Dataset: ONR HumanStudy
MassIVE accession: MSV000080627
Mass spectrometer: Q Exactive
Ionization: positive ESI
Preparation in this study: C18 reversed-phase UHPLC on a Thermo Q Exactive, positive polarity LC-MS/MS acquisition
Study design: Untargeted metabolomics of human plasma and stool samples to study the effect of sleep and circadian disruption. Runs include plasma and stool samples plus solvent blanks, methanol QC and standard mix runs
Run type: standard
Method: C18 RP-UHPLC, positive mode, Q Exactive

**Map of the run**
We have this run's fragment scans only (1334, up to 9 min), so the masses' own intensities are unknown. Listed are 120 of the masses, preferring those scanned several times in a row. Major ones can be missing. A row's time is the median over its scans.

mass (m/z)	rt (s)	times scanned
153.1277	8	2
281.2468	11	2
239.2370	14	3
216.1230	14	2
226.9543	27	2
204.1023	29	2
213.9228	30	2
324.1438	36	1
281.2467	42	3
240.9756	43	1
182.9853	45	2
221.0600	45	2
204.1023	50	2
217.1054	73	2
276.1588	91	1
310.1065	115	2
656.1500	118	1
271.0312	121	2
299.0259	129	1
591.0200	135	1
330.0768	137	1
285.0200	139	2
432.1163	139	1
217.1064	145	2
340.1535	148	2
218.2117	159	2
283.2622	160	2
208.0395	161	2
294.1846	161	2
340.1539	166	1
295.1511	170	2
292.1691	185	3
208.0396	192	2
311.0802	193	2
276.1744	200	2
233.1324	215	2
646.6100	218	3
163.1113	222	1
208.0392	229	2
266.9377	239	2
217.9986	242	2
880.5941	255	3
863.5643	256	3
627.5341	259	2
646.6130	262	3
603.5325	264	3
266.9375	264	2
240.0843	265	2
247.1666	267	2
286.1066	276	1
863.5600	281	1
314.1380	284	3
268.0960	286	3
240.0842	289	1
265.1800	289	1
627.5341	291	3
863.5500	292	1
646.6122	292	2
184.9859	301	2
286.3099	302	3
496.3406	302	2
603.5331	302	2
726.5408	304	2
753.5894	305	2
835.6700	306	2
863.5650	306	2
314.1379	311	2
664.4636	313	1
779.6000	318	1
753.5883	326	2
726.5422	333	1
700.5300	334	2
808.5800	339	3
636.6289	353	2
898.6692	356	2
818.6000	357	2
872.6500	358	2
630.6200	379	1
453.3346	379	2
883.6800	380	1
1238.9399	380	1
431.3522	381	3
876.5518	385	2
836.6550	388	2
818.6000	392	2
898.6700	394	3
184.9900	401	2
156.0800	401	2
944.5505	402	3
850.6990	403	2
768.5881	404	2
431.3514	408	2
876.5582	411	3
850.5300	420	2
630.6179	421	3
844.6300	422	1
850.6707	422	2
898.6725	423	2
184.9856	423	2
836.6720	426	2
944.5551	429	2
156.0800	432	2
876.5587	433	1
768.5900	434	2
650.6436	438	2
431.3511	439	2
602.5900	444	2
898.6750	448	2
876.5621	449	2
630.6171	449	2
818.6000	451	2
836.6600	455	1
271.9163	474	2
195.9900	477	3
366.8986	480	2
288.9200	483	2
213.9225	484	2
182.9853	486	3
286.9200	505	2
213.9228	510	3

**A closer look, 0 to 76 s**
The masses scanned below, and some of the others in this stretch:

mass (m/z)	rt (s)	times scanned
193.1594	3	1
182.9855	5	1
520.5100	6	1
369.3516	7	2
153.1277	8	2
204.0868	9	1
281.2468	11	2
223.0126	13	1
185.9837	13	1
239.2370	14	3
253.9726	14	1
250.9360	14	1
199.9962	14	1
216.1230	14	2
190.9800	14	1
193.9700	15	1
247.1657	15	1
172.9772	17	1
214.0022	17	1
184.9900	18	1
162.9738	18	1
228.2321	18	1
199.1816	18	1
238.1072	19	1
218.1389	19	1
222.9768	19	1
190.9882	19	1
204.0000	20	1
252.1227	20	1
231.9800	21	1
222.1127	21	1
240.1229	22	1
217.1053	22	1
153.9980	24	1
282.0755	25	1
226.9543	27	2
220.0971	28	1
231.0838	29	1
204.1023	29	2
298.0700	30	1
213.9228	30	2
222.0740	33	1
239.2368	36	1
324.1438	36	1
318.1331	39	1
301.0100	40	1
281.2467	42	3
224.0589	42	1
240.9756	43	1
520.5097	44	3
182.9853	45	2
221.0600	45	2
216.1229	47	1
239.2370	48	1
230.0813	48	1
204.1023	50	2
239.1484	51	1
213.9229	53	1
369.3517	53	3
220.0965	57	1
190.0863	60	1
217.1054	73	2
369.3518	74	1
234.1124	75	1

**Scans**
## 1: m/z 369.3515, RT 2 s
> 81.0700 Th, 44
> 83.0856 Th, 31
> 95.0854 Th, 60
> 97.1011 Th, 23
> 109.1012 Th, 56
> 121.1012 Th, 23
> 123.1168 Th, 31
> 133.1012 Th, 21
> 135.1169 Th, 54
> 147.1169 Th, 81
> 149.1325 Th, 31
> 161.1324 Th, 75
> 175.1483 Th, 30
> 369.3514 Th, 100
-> Ion formula C27H45+; adduct and structure open.
Fragment ions: 81.0700 C6H9+ | 83.0856 C6H11+ | 95.0854 C7H11+ | 97.1011 C7H13+ | 109.1012 C8H13+ | 121.1012 C9H13+ | 123.1168 C9H15+ | 133.1012 C10H13+ | 135.1169 C10H15+ | 147.1169 C11H15+ | 149.1325 C11H17+ | 161.1324 C12H17+ | 175.1483 C13H19+ loss of C14H26 | 369.3514 C27H45+ precursor

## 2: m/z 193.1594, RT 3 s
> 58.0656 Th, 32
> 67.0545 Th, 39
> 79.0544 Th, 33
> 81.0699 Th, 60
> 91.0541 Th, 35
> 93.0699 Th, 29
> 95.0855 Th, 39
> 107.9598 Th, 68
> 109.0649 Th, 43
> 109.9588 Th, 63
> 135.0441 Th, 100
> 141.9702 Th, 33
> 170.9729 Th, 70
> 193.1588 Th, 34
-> Ion formula C13H21O+; adduct and structure open. This scan alone may not settle the call.

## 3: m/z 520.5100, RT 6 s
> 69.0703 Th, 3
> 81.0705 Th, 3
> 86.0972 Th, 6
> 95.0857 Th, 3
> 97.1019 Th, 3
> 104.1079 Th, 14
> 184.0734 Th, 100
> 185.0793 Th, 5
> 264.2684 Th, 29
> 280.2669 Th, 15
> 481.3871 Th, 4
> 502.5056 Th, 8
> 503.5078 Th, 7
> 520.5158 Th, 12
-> By mass alone: 104.1079 C5H14NO+, 86.0972 C5H12N+. No formula scored well. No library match.

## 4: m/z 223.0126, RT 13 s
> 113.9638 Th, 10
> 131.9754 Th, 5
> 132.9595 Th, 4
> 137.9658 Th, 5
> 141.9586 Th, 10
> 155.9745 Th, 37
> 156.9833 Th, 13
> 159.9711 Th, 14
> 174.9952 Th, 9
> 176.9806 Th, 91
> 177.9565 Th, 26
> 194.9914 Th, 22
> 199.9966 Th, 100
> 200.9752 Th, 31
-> Likely inorganic or metal-containing ion.

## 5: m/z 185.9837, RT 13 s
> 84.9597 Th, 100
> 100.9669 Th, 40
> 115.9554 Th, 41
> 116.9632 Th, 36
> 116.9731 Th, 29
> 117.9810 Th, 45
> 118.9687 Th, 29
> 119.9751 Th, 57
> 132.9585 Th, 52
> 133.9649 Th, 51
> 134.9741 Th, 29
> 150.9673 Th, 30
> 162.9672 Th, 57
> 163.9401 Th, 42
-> Likely inorganic or metal-containing ion.

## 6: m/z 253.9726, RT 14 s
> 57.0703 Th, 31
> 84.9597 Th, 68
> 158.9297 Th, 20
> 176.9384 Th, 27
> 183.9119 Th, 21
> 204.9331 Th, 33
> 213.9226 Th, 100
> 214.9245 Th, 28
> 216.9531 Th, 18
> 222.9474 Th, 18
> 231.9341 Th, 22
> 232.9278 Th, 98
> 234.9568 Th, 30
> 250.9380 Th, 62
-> Likely inorganic or metal-containing ion. This scan alone may not settle the call.

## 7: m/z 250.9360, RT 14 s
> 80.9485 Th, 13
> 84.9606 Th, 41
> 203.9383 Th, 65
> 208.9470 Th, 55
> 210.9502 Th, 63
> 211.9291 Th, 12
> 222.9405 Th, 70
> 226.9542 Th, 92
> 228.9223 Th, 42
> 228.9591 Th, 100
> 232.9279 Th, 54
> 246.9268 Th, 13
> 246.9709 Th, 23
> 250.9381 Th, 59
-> Likely inorganic or metal-containing ion.

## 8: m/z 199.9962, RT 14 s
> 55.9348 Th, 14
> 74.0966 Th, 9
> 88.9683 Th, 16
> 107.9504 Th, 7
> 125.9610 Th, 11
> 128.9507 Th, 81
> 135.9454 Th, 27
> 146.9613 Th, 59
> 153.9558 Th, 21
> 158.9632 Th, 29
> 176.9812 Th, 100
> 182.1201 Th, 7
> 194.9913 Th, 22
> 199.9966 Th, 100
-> Likely inorganic or metal-containing ion.

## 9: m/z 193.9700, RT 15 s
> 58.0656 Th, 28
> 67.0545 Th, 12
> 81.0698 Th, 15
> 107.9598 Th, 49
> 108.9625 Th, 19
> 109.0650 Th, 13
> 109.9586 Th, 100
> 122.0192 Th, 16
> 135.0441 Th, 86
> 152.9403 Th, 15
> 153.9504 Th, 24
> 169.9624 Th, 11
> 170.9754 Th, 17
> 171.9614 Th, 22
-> Likely inorganic or metal-containing ion.

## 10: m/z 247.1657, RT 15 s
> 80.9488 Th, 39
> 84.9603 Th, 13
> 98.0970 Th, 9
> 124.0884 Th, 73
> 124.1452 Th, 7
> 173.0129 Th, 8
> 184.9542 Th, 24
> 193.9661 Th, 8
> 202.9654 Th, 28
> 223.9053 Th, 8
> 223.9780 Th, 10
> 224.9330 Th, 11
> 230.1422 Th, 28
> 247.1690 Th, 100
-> The ion at 124.0884 would be the monomer if this is a proton-bound dimer. By mass alone: 98.0970 C6H12N+. No formula scored well. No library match.

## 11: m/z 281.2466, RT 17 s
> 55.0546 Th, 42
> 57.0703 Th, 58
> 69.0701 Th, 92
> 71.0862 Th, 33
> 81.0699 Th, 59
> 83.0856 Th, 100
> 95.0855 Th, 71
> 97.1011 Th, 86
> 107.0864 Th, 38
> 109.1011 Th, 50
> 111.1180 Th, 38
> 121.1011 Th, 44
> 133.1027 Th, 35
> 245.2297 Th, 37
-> Ion formula C18H33O2+; adduct and structure open.
Fragment ions: 55.0546 C4H7+ | 57.0703 C4H9+ | 69.0701 C5H9+ | 71.0862 C5H11+ | 81.0699 C6H9+ | 83.0856 C6H11+ loss of C12H22O2 | 95.0855 C7H11+ loss of C11H22O2 | 97.1011 C7H13+ loss of C11H20O2 | 107.0864 C8H11+ loss of C10H22O2 | 109.1011 C8H13+ loss of C10H20O2 | 111.1180 C8H15+ loss of C10H18O2 | 121.1011 C9H13+ loss of C9H20O2 | 133.1027 C10H13+

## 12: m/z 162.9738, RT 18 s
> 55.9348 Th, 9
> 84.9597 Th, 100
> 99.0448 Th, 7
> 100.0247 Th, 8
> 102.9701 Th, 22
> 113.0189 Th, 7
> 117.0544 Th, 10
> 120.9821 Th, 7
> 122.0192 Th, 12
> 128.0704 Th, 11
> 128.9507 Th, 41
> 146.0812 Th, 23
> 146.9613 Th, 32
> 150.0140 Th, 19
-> No formula scored well. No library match.

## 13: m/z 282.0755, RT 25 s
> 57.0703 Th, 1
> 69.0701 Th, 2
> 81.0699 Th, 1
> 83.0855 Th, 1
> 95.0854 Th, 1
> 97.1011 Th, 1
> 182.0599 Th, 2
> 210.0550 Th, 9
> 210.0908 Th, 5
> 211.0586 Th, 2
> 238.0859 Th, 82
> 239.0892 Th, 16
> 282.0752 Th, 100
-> Likely formula C16H11NO4 ([M+H]+, ion C16H12NO4+).
Fragment ions: 210.0550 C13H8NO2+ loss of C3H4O2 | 210.0908 C14H12NO+ loss of C2O3 | 238.0859 C15H12NO2+ loss of CO2 | 282.0752 C16H12NO4+ precursor

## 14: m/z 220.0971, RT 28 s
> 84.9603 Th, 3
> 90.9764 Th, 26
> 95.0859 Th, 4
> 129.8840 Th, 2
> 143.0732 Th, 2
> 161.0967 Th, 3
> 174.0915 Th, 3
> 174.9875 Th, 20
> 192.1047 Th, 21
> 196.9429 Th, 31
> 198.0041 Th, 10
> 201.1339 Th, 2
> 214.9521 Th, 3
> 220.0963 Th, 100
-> Ion formula probably C12H14NO3+. Another ion of the same compound would help confirm this.

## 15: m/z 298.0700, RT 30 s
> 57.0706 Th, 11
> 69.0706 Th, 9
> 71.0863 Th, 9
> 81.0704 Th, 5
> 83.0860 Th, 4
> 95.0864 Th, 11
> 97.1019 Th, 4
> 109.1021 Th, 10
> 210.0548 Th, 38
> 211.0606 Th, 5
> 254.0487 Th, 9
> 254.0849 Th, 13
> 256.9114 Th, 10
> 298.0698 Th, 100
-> Ion formula probably C16H12NO5+.

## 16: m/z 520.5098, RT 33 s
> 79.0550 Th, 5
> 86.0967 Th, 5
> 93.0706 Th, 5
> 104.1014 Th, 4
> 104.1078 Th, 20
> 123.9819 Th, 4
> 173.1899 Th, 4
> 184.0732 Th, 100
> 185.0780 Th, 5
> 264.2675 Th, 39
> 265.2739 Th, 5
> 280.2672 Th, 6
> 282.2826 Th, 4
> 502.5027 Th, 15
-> ceramide; Cer 18:1;O2/16:0; C34H67NO3; [M+H-H2O]+.
Fragment ions: 79.0550 C6H7+ | 93.0706 C7H9+ | 173.1899 C11H25O+ | 264.2675 C18H34N+ | 502.5027 C34H64NO+ loss of H2O

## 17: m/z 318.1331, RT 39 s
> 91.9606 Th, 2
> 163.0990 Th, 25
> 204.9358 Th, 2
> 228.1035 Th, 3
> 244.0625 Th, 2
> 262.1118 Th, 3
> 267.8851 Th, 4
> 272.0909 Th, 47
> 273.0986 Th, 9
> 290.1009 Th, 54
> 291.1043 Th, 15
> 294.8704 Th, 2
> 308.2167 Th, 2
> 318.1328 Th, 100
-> Likely formula C17H19NO5 ([M+H]+, ion C17H20NO5+).
Fragment ions: 228.1035 C14H14NO2+ loss of C3H6O3 | 244.0625 C13H10NO4+ loss of C4H10O | 272.0909 C15H14NO4+ loss of C2H6O | 290.1009 C15H16NO5+ loss of C2H4 | 318.1328 C17H20NO5+ precursor

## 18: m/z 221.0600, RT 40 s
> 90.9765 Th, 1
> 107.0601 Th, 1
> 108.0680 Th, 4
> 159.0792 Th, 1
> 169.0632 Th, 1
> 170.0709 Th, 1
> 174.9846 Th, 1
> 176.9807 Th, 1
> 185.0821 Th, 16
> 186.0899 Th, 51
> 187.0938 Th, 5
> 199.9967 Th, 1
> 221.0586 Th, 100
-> Likely formula C10H9ClN4 ([M+H]+, ion C10H10ClN4+).
Fragment ions: 185.0821 C10H9N4+ loss of HCl | 221.0586 C10H10ClN4+ precursor
Ranked candidates for C10H9ClN4 [M+H]+: 4-N-(5-chloropyrimidin-2-yl)benzene-1,4-diamine, Nc1ccc(Nc2ncc(Cl)cn2)cc1 (0.27) | Nc1ccc(Nc2nccc(Cl)n2)cc1 (in silico) (0.12) | 4-N-(6-chloropyridazin-3-yl)benzene-1,4-diamine, Nc1ccc(Nc2ccc(Cl)nn2)cc1 (0.03) | something else (0.58)

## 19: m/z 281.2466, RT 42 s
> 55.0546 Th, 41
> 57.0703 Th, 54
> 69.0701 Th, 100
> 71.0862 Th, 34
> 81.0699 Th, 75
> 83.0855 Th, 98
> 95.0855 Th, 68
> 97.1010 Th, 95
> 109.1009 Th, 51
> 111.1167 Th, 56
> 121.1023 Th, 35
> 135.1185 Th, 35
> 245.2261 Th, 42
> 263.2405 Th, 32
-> Ion formula C18H33O2+; adduct and structure open. Likely class: Fatty Acyls.
Fragment ions: 55.0546 C4H7+ | 57.0703 C4H9+ | 69.0701 C5H9+ | 71.0862 C5H11+ | 81.0699 C6H9+ | 83.0855 C6H11+ loss of C12H22O2 | 95.0855 C7H11+ loss of C11H22O2 | 97.1010 C7H13+ loss of C11H20O2 | 109.1009 C8H13+ loss of C10H20O2 | 111.1167 C8H15+ loss of C10H18O2 | 121.1023 C9H13+ loss of C9H20O2 | 245.2261 C18H29+ loss of 2 H2O

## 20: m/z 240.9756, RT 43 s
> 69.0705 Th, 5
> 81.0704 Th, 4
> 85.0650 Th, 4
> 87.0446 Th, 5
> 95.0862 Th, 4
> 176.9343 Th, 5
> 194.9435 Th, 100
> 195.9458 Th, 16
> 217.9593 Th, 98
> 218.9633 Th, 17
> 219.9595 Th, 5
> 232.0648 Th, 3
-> Likely inorganic or metal-containing ion.

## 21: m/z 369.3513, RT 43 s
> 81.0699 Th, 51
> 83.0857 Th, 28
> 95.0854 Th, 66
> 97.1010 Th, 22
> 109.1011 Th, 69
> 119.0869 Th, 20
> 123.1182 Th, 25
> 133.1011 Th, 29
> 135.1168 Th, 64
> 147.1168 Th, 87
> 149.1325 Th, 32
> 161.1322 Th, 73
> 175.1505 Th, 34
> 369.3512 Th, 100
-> Ion formula C27H45+; adduct and structure open. Likely class: Steroids and steroid derivatives.
Fragment ions: 81.0699 C6H9+ | 83.0857 C6H11+ | 95.0854 C7H11+ | 97.1010 C7H13+ | 109.1011 C8H13+ | 119.0869 C9H11+ | 123.1182 C9H15+ | 133.1011 C10H13+ | 135.1168 C10H15+ | 147.1168 C11H15+ | 149.1325 C11H17+ | 161.1322 C12H17+ | 369.3512 C27H45+ precursor

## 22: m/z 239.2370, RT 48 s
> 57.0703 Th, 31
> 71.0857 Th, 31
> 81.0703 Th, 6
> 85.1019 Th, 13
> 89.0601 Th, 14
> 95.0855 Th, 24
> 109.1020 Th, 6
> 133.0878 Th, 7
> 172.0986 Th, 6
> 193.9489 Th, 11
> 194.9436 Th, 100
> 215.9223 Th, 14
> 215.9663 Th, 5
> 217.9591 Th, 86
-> Ion formula C16H31O+; adduct and structure open. Much of the strong signal is not assigned to this ion.

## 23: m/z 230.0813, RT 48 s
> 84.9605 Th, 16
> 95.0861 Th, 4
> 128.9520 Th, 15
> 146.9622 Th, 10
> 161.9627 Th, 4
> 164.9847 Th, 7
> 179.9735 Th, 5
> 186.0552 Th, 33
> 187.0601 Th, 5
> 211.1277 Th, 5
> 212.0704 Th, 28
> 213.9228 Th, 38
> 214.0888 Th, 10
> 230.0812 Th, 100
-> Ion formula probably C13H12NO3+. The call may need more than this one scan.

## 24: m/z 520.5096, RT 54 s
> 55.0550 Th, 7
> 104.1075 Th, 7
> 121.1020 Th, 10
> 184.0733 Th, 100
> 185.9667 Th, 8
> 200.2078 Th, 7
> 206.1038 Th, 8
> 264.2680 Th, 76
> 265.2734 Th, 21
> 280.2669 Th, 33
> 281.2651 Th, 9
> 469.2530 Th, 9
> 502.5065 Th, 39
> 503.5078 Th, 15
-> The fragments point to ceramide: Cer 18:1;O2/16:0, C34H67NO3, [M+H-H2O]+. Double-bond positions are not determined.
Fragment ions: 55.0550 C4H7+ | 121.1020 C9H13+ | 264.2680 C18H34N+

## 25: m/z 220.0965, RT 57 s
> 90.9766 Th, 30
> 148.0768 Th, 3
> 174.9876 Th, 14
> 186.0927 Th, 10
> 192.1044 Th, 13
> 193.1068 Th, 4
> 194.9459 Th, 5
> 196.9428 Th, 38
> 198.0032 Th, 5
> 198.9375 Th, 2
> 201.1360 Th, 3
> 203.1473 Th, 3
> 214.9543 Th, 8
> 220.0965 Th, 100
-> Ion formula probably C12H14NO3+. Another ion of the same compound would help confirm this.

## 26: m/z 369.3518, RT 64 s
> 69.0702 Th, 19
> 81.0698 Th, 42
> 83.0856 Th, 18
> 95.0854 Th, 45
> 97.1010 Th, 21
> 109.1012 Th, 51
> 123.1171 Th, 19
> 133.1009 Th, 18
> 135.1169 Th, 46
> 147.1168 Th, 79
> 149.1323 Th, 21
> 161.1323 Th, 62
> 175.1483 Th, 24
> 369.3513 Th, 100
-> Ion formula C27H45+; adduct and structure open.
Fragment ions: 69.0702 C5H9+ | 81.0698 C6H9+ | 83.0856 C6H11+ | 95.0854 C7H11+ | 97.1010 C7H13+ | 109.1012 C8H13+ | 123.1171 C9H15+ | 133.1009 C10H13+ | 135.1169 C10H15+ | 147.1168 C11H15+ | 149.1323 C11H17+ | 161.1323 C12H17+ | 175.1483 C13H19+ loss of C14H26 | 369.3513 C27H45+ precursor

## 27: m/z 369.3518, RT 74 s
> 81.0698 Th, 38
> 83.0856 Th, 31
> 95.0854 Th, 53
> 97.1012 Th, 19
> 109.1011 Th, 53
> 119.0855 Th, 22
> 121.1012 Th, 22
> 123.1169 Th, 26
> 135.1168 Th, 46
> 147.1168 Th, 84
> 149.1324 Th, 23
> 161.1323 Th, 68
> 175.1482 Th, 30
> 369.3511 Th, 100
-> Ion formula C27H45+; adduct and structure open.
Fragment ions: 81.0698 C6H9+ | 83.0856 C6H11+ | 95.0854 C7H11+ | 97.1012 C7H13+ | 109.1011 C8H13+ | 119.0855 C9H11+ | 121.1012 C9H13+ | 123.1169 C9H15+ | 135.1168 C10H15+ | 147.1168 C11H15+ | 149.1324 C11H17+ | 161.1323 C12H17+ | 175.1482 C13H19+ loss of C14H26 | 369.3511 C27H45+ precursor

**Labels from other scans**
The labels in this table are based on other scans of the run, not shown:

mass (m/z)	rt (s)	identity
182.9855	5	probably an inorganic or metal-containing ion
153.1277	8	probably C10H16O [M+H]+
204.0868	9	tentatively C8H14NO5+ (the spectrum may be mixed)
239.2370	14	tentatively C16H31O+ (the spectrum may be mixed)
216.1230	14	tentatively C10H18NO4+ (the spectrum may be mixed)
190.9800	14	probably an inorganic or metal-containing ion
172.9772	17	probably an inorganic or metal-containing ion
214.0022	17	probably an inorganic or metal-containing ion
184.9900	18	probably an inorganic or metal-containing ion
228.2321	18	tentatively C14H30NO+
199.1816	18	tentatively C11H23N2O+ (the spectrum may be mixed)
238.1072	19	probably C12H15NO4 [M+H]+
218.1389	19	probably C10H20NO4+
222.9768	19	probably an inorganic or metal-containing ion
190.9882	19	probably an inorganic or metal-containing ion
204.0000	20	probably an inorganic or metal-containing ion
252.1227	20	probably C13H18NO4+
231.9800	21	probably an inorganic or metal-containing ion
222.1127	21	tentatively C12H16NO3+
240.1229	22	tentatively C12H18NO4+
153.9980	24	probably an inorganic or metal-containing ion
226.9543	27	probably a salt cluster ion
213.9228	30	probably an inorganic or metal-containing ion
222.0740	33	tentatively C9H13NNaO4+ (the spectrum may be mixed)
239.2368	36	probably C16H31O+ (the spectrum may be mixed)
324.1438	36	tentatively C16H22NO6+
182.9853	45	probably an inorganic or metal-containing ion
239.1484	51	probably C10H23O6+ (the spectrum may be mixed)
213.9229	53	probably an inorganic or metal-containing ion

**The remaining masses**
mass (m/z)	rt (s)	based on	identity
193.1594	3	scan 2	probably C13H21O+
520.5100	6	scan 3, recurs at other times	unlabelled (perhaps background, or a peak's tail)
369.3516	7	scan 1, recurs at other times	C27H45+ (perhaps background, or a peak's tail)
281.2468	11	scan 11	C18H33O2+
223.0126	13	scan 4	probably an inorganic or metal-containing ion
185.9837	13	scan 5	probably an inorganic or metal-containing ion
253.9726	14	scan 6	probably an inorganic or metal-containing ion
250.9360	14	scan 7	probably an inorganic or metal-containing ion
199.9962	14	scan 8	probably an inorganic or metal-containing ion
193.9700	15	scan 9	probably an inorganic or metal-containing ion
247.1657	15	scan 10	unlabelled
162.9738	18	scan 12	unlabelled
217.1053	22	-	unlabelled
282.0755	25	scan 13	probably C16H11NO4 [M+H]+
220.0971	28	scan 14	tentatively C12H14NO3+
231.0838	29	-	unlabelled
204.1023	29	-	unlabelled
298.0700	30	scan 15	tentatively C16H12NO5+
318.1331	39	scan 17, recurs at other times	probably C17H19NO5 [M+H]+ (perhaps background, or a peak's tail)
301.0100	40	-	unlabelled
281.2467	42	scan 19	C18H33O2+
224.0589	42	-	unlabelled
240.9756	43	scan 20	probably an inorganic or metal-containing ion
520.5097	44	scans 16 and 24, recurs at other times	Cer 18:1;O2/16:0, C34H67NO3 [M+H-H2O]+ (perhaps background, or a peak's tail)
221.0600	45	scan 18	probably C10H9ClN4 [M+H]+
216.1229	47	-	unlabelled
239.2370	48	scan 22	probably C16H31O+ (the spectrum may be mixed)
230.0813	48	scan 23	tentatively C13H12NO3+
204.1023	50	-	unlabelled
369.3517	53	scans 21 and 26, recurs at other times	C27H45+ (perhaps background, or a peak's tail)
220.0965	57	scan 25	tentatively C12H14NO3+
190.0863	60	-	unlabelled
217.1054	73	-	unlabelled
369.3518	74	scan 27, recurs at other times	C27H45+ (perhaps background, or a peak's tail)
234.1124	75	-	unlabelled